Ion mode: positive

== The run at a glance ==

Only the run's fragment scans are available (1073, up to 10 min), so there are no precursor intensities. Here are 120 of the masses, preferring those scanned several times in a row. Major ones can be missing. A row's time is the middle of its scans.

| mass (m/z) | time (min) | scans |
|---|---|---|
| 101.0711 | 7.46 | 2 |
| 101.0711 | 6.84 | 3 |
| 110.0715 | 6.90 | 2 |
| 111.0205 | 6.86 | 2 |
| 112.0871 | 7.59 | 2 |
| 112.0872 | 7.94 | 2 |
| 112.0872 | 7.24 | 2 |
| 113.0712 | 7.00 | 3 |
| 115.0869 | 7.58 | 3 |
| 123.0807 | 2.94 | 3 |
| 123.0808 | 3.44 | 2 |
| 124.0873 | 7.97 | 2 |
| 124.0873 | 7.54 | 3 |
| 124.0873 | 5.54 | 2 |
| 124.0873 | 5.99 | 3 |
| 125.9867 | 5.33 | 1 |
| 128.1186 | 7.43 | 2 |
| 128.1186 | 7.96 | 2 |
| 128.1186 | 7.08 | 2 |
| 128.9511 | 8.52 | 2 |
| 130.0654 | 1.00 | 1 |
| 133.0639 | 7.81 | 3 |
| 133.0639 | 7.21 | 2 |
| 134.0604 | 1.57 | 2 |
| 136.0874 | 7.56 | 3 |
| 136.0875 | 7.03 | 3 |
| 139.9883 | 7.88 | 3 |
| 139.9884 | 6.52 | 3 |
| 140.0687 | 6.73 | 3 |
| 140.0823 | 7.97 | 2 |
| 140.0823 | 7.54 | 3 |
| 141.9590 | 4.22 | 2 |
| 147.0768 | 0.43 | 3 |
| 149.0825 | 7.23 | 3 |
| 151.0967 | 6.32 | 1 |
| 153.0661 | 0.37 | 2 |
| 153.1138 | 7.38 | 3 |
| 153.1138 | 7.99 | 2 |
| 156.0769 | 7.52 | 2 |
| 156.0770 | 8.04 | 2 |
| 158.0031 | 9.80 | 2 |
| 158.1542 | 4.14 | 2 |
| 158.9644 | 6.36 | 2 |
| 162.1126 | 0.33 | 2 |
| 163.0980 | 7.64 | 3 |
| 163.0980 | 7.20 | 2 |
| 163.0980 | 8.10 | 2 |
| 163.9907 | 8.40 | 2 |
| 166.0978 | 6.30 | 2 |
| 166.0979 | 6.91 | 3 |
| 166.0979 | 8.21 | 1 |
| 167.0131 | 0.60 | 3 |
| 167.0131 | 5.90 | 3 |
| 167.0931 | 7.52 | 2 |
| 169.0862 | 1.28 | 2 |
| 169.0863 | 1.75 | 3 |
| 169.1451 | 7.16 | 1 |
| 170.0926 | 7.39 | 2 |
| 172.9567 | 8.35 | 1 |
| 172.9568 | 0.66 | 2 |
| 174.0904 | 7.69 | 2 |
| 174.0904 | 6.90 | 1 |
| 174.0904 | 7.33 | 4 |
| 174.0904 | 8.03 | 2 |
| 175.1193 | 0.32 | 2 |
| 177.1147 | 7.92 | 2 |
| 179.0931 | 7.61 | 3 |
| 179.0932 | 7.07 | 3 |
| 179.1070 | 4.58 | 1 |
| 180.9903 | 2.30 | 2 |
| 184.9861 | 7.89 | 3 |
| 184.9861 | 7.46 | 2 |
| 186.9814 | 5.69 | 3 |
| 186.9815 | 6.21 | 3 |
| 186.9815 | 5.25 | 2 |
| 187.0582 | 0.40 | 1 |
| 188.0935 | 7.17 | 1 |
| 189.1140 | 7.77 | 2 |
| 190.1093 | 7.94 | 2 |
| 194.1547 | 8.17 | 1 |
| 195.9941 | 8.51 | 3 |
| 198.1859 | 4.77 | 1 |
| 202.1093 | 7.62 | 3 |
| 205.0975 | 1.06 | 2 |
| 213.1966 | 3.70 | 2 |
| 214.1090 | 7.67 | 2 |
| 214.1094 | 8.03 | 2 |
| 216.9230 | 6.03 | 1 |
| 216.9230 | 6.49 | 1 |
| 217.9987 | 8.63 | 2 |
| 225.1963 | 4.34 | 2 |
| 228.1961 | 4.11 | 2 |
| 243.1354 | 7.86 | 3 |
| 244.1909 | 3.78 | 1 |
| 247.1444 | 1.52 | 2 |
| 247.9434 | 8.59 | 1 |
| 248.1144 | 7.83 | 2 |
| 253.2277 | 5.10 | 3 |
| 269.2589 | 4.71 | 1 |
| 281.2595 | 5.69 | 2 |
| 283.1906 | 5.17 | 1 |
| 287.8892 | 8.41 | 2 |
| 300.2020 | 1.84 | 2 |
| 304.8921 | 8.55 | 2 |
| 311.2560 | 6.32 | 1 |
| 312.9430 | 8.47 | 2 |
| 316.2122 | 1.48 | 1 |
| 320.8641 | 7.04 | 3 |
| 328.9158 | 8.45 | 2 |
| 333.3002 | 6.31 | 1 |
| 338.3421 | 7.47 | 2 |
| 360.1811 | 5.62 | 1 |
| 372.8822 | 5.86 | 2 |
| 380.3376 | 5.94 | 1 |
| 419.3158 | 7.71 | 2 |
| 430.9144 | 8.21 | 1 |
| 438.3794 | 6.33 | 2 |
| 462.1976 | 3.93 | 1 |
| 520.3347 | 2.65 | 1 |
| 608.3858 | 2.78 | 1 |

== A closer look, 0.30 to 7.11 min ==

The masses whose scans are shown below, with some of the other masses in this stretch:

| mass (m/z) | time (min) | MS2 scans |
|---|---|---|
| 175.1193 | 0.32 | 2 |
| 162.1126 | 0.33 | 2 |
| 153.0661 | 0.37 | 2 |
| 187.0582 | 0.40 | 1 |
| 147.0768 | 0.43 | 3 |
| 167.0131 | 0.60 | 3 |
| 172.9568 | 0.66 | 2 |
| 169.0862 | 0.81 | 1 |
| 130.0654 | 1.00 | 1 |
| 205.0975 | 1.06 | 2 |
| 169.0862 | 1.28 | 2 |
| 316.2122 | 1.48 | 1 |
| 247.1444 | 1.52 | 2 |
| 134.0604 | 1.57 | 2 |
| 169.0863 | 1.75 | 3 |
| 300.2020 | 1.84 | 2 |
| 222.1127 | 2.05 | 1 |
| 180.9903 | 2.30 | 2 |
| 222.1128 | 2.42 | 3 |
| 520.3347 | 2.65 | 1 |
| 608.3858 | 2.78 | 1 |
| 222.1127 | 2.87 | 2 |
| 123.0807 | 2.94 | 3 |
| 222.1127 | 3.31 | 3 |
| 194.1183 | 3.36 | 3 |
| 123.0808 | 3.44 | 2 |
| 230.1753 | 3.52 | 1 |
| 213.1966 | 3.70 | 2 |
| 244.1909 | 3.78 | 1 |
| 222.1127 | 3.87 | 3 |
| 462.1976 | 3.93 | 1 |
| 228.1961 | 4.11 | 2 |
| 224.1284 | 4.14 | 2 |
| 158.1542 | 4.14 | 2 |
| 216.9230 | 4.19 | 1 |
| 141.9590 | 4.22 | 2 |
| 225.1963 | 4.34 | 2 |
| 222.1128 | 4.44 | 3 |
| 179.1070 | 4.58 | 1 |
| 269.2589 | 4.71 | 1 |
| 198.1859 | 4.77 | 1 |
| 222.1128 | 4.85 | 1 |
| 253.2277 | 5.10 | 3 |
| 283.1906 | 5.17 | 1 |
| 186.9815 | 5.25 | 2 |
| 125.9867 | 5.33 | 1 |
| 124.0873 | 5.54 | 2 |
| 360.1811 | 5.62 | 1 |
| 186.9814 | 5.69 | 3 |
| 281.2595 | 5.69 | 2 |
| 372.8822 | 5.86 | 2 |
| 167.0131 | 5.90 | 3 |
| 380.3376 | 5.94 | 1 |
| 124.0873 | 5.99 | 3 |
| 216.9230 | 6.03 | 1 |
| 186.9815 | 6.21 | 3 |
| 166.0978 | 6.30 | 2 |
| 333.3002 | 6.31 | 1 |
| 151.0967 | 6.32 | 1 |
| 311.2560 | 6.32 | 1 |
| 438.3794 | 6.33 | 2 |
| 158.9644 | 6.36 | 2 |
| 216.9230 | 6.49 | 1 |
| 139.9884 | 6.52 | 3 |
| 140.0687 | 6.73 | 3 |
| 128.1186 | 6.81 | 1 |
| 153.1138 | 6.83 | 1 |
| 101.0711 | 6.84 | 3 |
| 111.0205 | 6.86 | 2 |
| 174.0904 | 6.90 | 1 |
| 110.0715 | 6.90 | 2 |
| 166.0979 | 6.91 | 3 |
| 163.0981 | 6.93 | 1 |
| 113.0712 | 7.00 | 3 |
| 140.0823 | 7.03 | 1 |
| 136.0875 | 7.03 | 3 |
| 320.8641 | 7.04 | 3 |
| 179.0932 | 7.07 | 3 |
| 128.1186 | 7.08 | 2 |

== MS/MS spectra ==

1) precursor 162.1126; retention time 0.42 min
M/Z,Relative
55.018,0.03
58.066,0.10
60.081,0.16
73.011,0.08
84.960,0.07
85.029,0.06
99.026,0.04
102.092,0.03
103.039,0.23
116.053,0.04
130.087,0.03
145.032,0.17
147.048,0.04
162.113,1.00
Ion formula C7H16NO3+; adduct and structure open. (p = 1.00). Class: Organonitrogen compounds.
Peak formulas, by exact mass: 162.113 C7H16NO3+ precursor; 130.087 C6H12NO2+; 103.039 C4H7O3+; 102.092 C5H12NO+; 85.029 C4H5O2+; 60.081 C3H10N+; 58.066 C3H8N+; 55.018 C3H3O+

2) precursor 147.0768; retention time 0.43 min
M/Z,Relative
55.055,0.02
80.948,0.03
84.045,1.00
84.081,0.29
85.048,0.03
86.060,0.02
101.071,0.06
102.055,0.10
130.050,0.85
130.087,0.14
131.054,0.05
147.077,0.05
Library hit: Glutamine; C5H10N2O3; [M+H]+; NC(=O)CCC(N)C(=O)O. Compound class: Carboxylic acids and derivatives.
Peak formulas, by exact mass: 147.077 C5H11N2O3+ precursor; 130.050 C5H8NO3+; 102.055 C4H8NO2+; 101.071 C4H9N2O+; 84.045 C4H6NO+

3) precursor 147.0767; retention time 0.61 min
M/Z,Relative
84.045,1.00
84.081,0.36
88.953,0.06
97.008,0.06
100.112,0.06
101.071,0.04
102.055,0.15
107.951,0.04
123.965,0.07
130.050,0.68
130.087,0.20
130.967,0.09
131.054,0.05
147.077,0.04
[M+H]+ of C5H10N2O3: Glutamine, NC(=O)CCC(N)C(=O)O. (p = 0.95). Class: Carboxylic acids and derivatives.
Ranked candidates for C5H10N2O3 [M+H]+: 0.95 Glutamine, NC(=O)CCC(N)C(=O)O; 0.05 other
Peak formulas, by exact mass: 147.077 C5H11N2O3+ precursor; 130.050 C5H8NO3+; 102.055 C4H8NO2+; 84.045 C4H6NO+

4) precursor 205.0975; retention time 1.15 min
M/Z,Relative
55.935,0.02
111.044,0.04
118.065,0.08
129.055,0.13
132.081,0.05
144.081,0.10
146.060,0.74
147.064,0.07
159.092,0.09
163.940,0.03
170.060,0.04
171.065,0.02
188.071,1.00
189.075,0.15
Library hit: Tryptophan; C11H12N2O2; [M+H]+; NC(Cc1c[nH]c2ccccc12)C(=O)O. The isomer O=C(O)CNCc1c[nH]c2ccccc12 fits about as well. (Organoheterocyclic compounds / Indoles and derivatives).
Peak formulas, by exact mass: 188.071 C11H10NO2+; 170.060 C11H8NO+; 159.092 C10H11N2+; 146.060 C9H8NO+; 144.081 C10H10N+; 132.081 C9H10N+; 118.065 C8H8N+

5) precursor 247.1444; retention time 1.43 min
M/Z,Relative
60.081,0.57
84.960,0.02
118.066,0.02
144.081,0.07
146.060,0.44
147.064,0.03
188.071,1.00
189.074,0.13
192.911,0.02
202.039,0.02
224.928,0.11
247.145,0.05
[M+H]+, C14H18N2O2, C[N+](C)(C)C(Cc1c[nH]c2ccccc12)C(=O)[O-], Hypaphorine [level 2].
Peak formulas, by exact mass: 247.145 C14H19N2O2+ precursor; 188.071 C11H10NO2+; 146.060 C9H8NO+; 144.081 C10H10N+; 118.066 C8H8N+; 60.081 C3H10N+ protonated trimethylamine

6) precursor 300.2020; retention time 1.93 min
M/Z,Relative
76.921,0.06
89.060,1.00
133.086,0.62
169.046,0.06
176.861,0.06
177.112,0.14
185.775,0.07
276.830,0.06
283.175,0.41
[M+NH4]+ of C12H26O7: Hexaethylene glycol, OCCOCCOCCOCCOCCOCCO. (p = 0.93). Class: Organooxygen compounds.
Ranked candidates for C12H26O7 [M+NH4]+: 0.93 Hexaethylene glycol, OCCOCCOCCOCCOCCOCCO; 0.07 other
Peak formulas, by exact mass: 283.175 C12H27O7+; 133.086 C6H13O3+; 89.060 C4H9O2+

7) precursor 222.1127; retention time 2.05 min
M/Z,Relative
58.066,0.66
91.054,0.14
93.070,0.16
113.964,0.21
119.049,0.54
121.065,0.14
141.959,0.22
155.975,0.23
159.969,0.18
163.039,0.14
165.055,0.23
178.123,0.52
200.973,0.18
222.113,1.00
Ion formula C12H16NO3+; adduct and structure open. (p = 1.00).
Peak formulas, by exact mass: 222.113 C12H16NO3+ precursor; 178.123 C11H16NO+; 165.055 C9H9O3+; 163.039 C9H7O3+; 121.065 C8H9O+; 119.049 C8H7O+; 93.070 C7H9+; 91.054 C7H7+; 58.066 C3H8N+

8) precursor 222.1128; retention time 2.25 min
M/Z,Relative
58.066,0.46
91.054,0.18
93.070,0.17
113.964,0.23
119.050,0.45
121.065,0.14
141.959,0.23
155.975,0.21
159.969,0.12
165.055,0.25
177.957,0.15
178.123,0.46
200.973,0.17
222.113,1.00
Ion formula C12H16NO3+; adduct and structure open. (p = 1.00).
Peak formulas, by exact mass: 222.113 C12H16NO3+ precursor; 178.123 C11H16NO+; 165.055 C9H9O3+; 121.065 C8H9O+; 119.050 C8H7O+; 93.070 C7H9+; 91.054 C7H7+; 58.066 C3H8N+

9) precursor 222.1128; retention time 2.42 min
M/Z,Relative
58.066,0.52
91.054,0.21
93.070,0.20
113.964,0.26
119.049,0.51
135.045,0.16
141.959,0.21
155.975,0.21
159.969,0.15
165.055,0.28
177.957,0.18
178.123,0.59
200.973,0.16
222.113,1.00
Ion formula C12H16NO3+; adduct and structure open. (p = 1.00).
Peak formulas, by exact mass: 222.113 C12H16NO3+ precursor; 178.123 C11H16NO+; 165.055 C9H9O3+; 135.045 C8H7O2+; 119.049 C8H7O+; 93.070 C7H9+; 91.054 C7H7+; 58.066 C3H8N+

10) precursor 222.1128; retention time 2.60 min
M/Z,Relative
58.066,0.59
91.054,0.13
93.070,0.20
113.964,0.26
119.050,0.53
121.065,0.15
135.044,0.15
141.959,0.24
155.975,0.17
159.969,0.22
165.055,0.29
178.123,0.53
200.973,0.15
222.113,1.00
Ion formula C12H16NO3+; adduct and structure open. (p = 1.00).
Peak formulas, by exact mass: 222.113 C12H16NO3+ precursor; 178.123 C11H16NO+; 165.055 C9H9O3+; 135.044 C8H7O2+; 121.065 C8H9O+; 119.050 C8H7O+; 93.070 C7H9+; 91.054 C7H7+; 58.066 C3H8N+

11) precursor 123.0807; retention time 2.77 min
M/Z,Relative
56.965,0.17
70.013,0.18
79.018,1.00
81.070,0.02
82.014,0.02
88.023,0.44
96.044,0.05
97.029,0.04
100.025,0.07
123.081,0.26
Likely formula C8H10O ([M+H]+, ion C8H11O+). (p = 0.98).
Peak formulas, by exact mass: 123.081 C8H11O+ precursor; 79.018 C5H3O+

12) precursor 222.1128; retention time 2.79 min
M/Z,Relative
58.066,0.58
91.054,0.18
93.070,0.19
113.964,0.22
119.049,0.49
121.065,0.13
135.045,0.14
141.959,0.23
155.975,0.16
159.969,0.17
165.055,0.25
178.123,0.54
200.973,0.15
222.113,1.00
Ion formula C12H16NO3+; adduct and structure open. (p = 1.00).
Peak formulas, by exact mass: 222.113 C12H16NO3+ precursor; 178.123 C11H16NO+; 165.055 C9H9O3+; 135.045 C8H7O2+; 121.065 C8H9O+; 119.049 C8H7O+; 93.070 C7H9+; 91.054 C7H7+; 58.066 C3H8N+

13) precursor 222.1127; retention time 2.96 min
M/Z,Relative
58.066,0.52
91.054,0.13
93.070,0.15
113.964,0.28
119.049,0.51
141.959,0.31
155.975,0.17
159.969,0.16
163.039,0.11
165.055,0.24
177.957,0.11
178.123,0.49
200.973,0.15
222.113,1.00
Ion formula C12H16NO3+; adduct and structure open. (p = 1.00).
Peak formulas, by exact mass: 222.113 C12H16NO3+ precursor; 178.123 C11H16NO+; 165.055 C9H9O3+; 163.039 C9H7O3+; 119.049 C8H7O+; 93.070 C7H9+; 91.054 C7H7+; 58.066 C3H8N+

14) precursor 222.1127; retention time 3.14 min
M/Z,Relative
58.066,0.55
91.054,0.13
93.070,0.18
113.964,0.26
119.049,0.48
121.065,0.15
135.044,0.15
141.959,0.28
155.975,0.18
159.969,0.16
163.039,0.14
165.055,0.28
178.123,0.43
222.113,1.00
Ion formula C12H16NO3+; adduct and structure open. (p = 1.00).
Peak formulas, by exact mass: 222.113 C12H16NO3+ precursor; 178.123 C11H16NO+; 165.055 C9H9O3+; 163.039 C9H7O3+; 135.044 C8H7O2+; 121.065 C8H9O+; 119.049 C8H7O+; 93.070 C7H9+; 91.054 C7H7+; 58.066 C3H8N+

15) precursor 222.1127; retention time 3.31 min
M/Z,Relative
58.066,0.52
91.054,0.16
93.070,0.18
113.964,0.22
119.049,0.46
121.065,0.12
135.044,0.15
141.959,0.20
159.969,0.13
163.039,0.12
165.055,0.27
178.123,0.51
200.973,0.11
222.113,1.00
Ion formula C12H16NO3+; adduct and structure open. (p = 1.00).
Peak formulas, by exact mass: 222.113 C12H16NO3+ precursor; 178.123 C11H16NO+; 165.055 C9H9O3+; 163.039 C9H7O3+; 135.044 C8H7O2+; 121.065 C8H9O+; 119.049 C8H7O+; 93.070 C7H9+; 91.054 C7H7+; 58.066 C3H8N+

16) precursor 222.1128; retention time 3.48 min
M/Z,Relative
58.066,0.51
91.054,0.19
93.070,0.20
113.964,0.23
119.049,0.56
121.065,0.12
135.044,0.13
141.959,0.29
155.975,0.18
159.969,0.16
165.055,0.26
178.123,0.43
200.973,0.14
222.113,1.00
Ion formula C12H16NO3+; adduct and structure open. (p = 1.00).
Peak formulas, by exact mass: 222.113 C12H16NO3+ precursor; 178.123 C11H16NO+; 165.055 C9H9O3+; 135.044 C8H7O2+; 121.065 C8H9O+; 119.049 C8H7O+; 93.070 C7H9+; 91.054 C7H7+; 58.066 C3H8N+

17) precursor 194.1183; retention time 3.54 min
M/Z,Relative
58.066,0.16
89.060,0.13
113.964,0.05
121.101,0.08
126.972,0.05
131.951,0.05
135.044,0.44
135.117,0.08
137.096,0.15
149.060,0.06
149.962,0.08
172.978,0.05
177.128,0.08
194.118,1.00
Ion formula C11H16NO2+; adduct and structure open. (p = 0.99).
Ranked candidates: 0.22 (3-carboxyphenyl)methyl-trimethylazanium, C[N+](C)(C)Cc1cccc(C(=O)O)c1 as [M]+; 0.17 (4-carboxyphenyl)methyl-trimethylazanium, C[N+](C)(C)Cc1ccc(C(=O)O)cc1 as [M]+; 0.11 1,3-Benzodioxolylbutanamine, CCC(N)Cc1ccc2c(c1)OCO2 as [M+H]+; 0.03 C[N+](C)(C)CC(=O)c1ccc(O)cc1 as [M]+ (in silico); 0.47 other
Peak formulas, by exact mass: 194.118 C11H16NO2+ precursor; 149.060 C9H9O2+; 137.096 C9H13O+; 135.117 C10H15+; 135.044 C8H7O2+; 121.101 C9H13+; 58.066 C3H8N+

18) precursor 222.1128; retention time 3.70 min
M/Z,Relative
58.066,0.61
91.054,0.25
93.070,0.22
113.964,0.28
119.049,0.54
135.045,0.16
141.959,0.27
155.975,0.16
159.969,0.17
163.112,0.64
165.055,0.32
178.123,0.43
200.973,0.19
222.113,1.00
Ion formula C12H16NO3+; adduct and structure open. (p = 1.00).
Peak formulas, by exact mass: 222.113 C12H16NO3+ precursor; 178.123 C11H16NO+; 165.055 C9H9O3+; 163.112 C11H15O+; 135.045 C8H7O2+; 119.049 C8H7O+; 93.070 C7H9+; 91.054 C7H7+; 58.066 C3H8N+

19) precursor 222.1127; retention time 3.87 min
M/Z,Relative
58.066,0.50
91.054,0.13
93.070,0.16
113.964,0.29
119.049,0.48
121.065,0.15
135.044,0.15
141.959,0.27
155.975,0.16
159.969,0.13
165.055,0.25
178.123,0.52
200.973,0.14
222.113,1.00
Ion formula C12H16NO3+; adduct and structure open. (p = 1.00).
Peak formulas, by exact mass: 222.113 C12H16NO3+ precursor; 178.123 C11H16NO+; 165.055 C9H9O3+; 135.044 C8H7O2+; 121.065 C8H9O+; 119.049 C8H7O+; 93.070 C7H9+; 91.054 C7H7+; 58.066 C3H8N+

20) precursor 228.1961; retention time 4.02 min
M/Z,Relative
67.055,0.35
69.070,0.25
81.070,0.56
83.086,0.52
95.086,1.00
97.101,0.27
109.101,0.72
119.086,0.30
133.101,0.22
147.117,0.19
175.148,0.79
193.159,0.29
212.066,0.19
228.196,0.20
Ion formula C13H26NO2+; adduct and structure open. (p = 1.00). Class: Fatty Acyls.
Peak formulas, by exact mass: 228.196 C13H26NO2+ precursor; 193.159 C13H21O+; 175.148 C13H19+; 147.117 C11H15+; 133.101 C10H13+; 119.086 C9H11+; 109.101 C8H13+; 97.101 C7H13+; 95.086 C7H11+; 83.086 C6H11+; 81.070 C6H9+; 69.070 C5H9+; 67.055 C5H7+

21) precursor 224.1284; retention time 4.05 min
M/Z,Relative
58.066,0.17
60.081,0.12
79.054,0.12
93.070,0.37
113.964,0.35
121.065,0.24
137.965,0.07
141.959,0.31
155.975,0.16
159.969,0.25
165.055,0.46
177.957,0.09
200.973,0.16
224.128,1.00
Ion formula C12H18NO3+; adduct and structure open. (p = 1.00).
Peak formulas, by exact mass: 224.128 C12H18NO3+ precursor; 165.055 C9H9O3+; 121.065 C8H9O+; 93.070 C7H9+; 79.054 C6H7+; 60.081 C3H10N+; 58.066 C3H8N+

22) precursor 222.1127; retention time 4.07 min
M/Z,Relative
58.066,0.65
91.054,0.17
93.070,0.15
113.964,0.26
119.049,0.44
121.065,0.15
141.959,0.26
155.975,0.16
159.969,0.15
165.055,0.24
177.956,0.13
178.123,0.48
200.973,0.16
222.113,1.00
Ion formula C12H16NO3+; adduct and structure open. (p = 1.00).
Peak formulas, by exact mass: 222.113 C12H16NO3+ precursor; 178.123 C11H16NO+; 165.055 C9H9O3+; 121.065 C8H9O+; 119.049 C8H7O+; 93.070 C7H9+; 91.054 C7H7+; 58.066 C3H8N+

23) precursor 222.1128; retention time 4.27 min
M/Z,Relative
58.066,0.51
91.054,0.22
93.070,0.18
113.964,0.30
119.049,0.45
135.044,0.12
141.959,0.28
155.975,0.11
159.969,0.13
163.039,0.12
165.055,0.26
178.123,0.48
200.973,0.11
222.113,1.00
Ion formula C12H16NO3+; adduct and structure open. (p = 1.00).
Peak formulas, by exact mass: 222.113 C12H16NO3+ precursor; 178.123 C11H16NO+; 165.055 C9H9O3+; 163.039 C9H7O3+; 135.044 C8H7O2+; 119.049 C8H7O+; 93.070 C7H9+; 91.054 C7H7+; 58.066 C3H8N+

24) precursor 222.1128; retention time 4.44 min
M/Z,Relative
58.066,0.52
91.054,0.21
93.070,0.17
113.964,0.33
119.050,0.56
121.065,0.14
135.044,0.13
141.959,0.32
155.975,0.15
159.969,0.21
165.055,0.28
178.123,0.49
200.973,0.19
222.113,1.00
Ion formula C12H16NO3+; adduct and structure open. (p = 1.00).
Peak formulas, by exact mass: 222.113 C12H16NO3+ precursor; 178.123 C11H16NO+; 165.055 C9H9O3+; 135.044 C8H7O2+; 121.065 C8H9O+; 119.050 C8H7O+; 93.070 C7H9+; 91.054 C7H7+; 58.066 C3H8N+

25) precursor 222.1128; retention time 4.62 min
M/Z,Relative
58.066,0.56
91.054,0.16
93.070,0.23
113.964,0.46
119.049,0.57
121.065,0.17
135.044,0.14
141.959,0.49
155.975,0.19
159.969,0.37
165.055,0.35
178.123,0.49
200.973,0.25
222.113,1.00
Ion formula C12H16NO3+; adduct and structure open. (p = 1.00).
Peak formulas, by exact mass: 222.113 C12H16NO3+ precursor; 178.123 C11H16NO+; 165.055 C9H9O3+; 135.044 C8H7O2+; 121.065 C8H9O+; 119.049 C8H7O+; 93.070 C7H9+; 91.054 C7H7+; 58.066 C3H8N+

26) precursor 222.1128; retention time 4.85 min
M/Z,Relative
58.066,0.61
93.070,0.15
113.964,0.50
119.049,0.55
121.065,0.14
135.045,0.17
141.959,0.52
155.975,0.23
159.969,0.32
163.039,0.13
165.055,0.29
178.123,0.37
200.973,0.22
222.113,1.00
Ion formula C12H16NO3+; adduct and structure open. (p = 1.00).
Peak formulas, by exact mass: 222.113 C12H16NO3+ precursor; 178.123 C11H16NO+; 165.055 C9H9O3+; 163.039 C9H7O3+; 135.045 C8H7O2+; 121.065 C8H9O+; 119.049 C8H7O+; 93.070 C7H9+; 58.066 C3H8N+

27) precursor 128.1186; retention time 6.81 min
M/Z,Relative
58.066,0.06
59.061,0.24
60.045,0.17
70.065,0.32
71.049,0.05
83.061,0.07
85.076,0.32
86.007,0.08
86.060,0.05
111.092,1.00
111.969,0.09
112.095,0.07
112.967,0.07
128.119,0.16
Ion formula C6H14N3+; adduct and structure open. (p = 1.00).
Ranked candidates for C6H13N3 [M+H]+: 0.10 2-(2-methyl-4,5-dihydroimidazol-1-yl)ethanamine, CC1=NCCN1CCN; 0.90 other
Peak formulas, by exact mass: 128.119 C6H14N3+ precursor; 111.092 C6H11N2+; 85.076 C4H9N2+; 83.061 C4H7N2+; 70.065 C4H8N+; 59.061 C2H7N2+; 58.066 C3H8N+

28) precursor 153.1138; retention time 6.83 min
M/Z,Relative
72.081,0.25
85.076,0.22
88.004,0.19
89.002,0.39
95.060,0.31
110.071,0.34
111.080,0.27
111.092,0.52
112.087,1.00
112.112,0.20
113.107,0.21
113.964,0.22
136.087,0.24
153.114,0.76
Ion formula C7H13N4+; adduct and structure open. (p = 0.99).
Peak formulas, by exact mass: 153.114 C7H13N4+ precursor; 136.087 C7H10N3+; 113.107 C6H13N2+; 112.087 C5H10N3+; 111.092 C6H11N2+; 110.071 C5H8N3+; 95.060 C5H7N2+; 85.076 C4H9N2+; 72.081 C4H10N+

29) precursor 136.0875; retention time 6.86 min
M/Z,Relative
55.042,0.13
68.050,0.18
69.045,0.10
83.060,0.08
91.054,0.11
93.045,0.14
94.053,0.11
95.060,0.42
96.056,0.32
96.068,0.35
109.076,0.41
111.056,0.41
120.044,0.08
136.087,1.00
Ion formula C7H10N3+; adduct and structure open. (p = 0.99).
Peak formulas, by exact mass: 136.087 C7H10N3+ precursor; 109.076 C6H9N2+; 96.056 C4H6N3+; 95.060 C5H7N2+; 94.053 C5H6N2+•; 93.045 C5H5N2+; 83.060 C4H7N2+; 69.045 C3H5N2+; 68.050 C4H6N+

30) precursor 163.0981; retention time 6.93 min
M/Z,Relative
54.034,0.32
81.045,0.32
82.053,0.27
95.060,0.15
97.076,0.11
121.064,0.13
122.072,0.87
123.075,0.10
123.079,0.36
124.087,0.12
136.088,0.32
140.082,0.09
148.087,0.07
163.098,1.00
Ion formula C8H11N4+; adduct and structure open. (p = 1.00).
Peak formulas, by exact mass: 163.098 C8H11N4+ precursor; 136.088 C7H10N3+; 124.087 C6H10N3+; 123.079 C6H9N3+•; 122.072 C6H8N3+; 121.064 C6H7N3+•; 97.076 C5H9N2+; 95.060 C5H7N2+; 81.045 C4H5N2+; 54.034 C3H4N+

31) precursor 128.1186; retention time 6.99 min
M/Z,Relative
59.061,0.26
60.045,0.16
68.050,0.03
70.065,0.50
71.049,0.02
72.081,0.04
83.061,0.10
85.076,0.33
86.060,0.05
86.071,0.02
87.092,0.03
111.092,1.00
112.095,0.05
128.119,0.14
Ion formula C6H14N3+; adduct and structure open. (p = 1.00).
Ranked candidates for C6H13N3 [M+H]+: 0.10 2-(2-methyl-4,5-dihydroimidazol-1-yl)ethanamine, CC1=NCCN1CCN; 0.90 other
Peak formulas, by exact mass: 128.119 C6H14N3+ precursor; 111.092 C6H11N2+; 85.076 C4H9N2+; 83.061 C4H7N2+; 70.065 C4H8N+; 59.061 C2H7N2+

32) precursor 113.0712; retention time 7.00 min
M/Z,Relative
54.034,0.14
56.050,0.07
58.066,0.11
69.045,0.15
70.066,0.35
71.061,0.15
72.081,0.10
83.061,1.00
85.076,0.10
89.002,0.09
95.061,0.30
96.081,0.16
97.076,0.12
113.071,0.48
Ion formula C5H9N2O+; adduct and structure open. (p = 1.00).
Peak formulas, by exact mass: 113.071 C5H9N2O+ precursor; 95.061 C5H7N2+; 85.076 C4H9N2+; 83.061 C4H7N2+; 71.061 C3H7N2+; 70.066 C4H8N+; 69.045 C3H5N2+; 58.066 C3H8N+; 56.050 C3H6N+; 54.034 C3H4N+

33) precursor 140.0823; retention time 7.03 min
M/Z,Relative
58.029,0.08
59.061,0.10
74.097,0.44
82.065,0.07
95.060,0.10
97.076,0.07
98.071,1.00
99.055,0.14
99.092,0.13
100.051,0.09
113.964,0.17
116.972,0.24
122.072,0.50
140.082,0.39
Likely formula C6H9N3O ([M+H]+, ion C6H10N3O+). (p = 0.91).
Peak formulas, by exact mass: 140.082 C6H10N3O+ precursor; 122.072 C6H8N3+; 100.051 C3H6N3O+; 99.055 C4H7N2O+; 98.071 C4H8N3+; 97.076 C5H9N2+; 95.060 C5H7N2+; 82.065 C5H8N+; 59.061 C2H7N2+; 58.029 C2H4NO+

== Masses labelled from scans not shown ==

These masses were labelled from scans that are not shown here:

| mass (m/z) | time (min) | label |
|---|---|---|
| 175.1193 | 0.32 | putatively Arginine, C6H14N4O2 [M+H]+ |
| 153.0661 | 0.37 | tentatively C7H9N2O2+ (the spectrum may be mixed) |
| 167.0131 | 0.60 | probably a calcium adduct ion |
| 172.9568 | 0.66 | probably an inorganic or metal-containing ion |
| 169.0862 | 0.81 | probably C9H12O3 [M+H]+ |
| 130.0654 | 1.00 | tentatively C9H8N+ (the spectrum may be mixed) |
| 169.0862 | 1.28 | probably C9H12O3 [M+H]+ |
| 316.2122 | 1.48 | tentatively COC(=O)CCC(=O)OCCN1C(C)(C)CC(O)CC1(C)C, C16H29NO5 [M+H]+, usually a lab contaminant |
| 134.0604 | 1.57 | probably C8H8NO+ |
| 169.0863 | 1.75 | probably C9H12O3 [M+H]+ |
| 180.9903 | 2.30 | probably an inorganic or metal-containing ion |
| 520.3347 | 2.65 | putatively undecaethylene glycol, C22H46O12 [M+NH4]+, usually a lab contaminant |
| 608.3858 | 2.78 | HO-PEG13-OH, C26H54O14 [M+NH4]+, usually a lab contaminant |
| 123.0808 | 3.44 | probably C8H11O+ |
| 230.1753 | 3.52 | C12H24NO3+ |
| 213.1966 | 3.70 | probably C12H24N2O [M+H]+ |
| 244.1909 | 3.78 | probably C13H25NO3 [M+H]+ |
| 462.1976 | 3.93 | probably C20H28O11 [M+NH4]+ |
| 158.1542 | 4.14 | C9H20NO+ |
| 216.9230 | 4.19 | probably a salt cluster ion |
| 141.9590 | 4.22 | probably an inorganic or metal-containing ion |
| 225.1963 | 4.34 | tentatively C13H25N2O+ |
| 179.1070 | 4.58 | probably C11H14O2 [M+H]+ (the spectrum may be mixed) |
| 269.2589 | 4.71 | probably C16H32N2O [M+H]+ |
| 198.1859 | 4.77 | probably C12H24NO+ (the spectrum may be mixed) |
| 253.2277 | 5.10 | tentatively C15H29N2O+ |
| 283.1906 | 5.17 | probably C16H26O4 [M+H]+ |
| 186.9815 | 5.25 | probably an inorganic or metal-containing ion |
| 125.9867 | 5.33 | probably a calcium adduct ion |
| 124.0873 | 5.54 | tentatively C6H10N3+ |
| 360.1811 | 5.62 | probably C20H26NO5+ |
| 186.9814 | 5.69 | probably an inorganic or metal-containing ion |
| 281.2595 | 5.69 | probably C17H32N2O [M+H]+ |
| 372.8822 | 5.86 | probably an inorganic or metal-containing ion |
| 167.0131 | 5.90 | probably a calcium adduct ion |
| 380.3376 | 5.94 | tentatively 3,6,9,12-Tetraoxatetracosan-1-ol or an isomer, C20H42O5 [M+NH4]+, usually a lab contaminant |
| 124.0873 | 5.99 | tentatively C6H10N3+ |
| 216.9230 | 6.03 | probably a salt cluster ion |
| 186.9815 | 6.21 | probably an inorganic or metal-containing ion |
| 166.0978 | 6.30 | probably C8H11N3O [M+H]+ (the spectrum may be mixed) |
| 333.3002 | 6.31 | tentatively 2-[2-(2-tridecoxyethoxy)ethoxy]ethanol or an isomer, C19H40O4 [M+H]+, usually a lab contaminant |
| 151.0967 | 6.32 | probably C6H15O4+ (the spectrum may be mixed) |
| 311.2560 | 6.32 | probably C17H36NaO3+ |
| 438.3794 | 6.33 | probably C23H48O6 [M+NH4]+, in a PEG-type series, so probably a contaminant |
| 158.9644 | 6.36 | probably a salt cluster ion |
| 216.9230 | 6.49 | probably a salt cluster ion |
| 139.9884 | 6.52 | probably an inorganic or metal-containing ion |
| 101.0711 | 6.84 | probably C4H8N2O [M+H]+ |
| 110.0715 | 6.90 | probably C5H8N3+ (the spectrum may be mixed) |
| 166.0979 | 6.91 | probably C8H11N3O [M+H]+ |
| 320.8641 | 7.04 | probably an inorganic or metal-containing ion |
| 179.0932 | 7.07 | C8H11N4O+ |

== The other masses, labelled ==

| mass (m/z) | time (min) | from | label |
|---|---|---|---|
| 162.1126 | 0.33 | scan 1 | C7H16NO3+ |
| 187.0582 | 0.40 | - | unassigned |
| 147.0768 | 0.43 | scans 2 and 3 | putatively Glutamine, C5H10N2O3 [M+H]+ |
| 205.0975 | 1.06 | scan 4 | putatively Tryptophan or an isomer, C11H12N2O2 [M+H]+ |
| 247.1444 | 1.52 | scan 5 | putatively Hypaphorine, C14H18N2O2 [M+H]+ |
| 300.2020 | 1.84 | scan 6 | Hexaethylene glycol, C12H26O7 [M+NH4]+, usually a lab contaminant |
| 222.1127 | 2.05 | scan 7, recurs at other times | C12H16NO3+ (perhaps background, or a peak's tail) |
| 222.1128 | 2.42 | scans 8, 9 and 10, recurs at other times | C12H16NO3+ (perhaps background, or a peak's tail) |
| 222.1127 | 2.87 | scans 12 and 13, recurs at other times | C12H16NO3+ (perhaps background, or a peak's tail) |
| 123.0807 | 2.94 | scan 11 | probably C8H10O [M+H]+ |
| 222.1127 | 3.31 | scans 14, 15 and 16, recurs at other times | C12H16NO3+ (perhaps background, or a peak's tail) |
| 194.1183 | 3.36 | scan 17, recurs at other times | C11H16NO2+ (perhaps background, or a peak's tail) |
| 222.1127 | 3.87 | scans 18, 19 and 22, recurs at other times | C12H16NO3+ (perhaps background, or a peak's tail) |
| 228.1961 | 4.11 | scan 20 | C13H26NO2+ |
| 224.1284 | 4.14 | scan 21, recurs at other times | C12H18NO3+ (perhaps background, or a peak's tail) |
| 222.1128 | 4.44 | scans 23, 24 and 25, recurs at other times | C12H16NO3+ (perhaps background, or a peak's tail) |
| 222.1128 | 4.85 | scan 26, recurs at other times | C12H16NO3+ (perhaps background, or a peak's tail) |
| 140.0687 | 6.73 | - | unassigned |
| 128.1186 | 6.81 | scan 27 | C6H14N3+ |
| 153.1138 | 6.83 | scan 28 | C7H13N4+ |
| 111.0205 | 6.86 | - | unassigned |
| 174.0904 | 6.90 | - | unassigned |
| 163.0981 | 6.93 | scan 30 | C8H11N4+ |
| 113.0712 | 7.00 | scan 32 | C5H9N2O+ |
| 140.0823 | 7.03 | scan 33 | probably C6H9N3O [M+H]+ |
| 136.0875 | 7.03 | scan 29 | C7H10N3+ |
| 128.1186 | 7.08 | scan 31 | C6H14N3+ |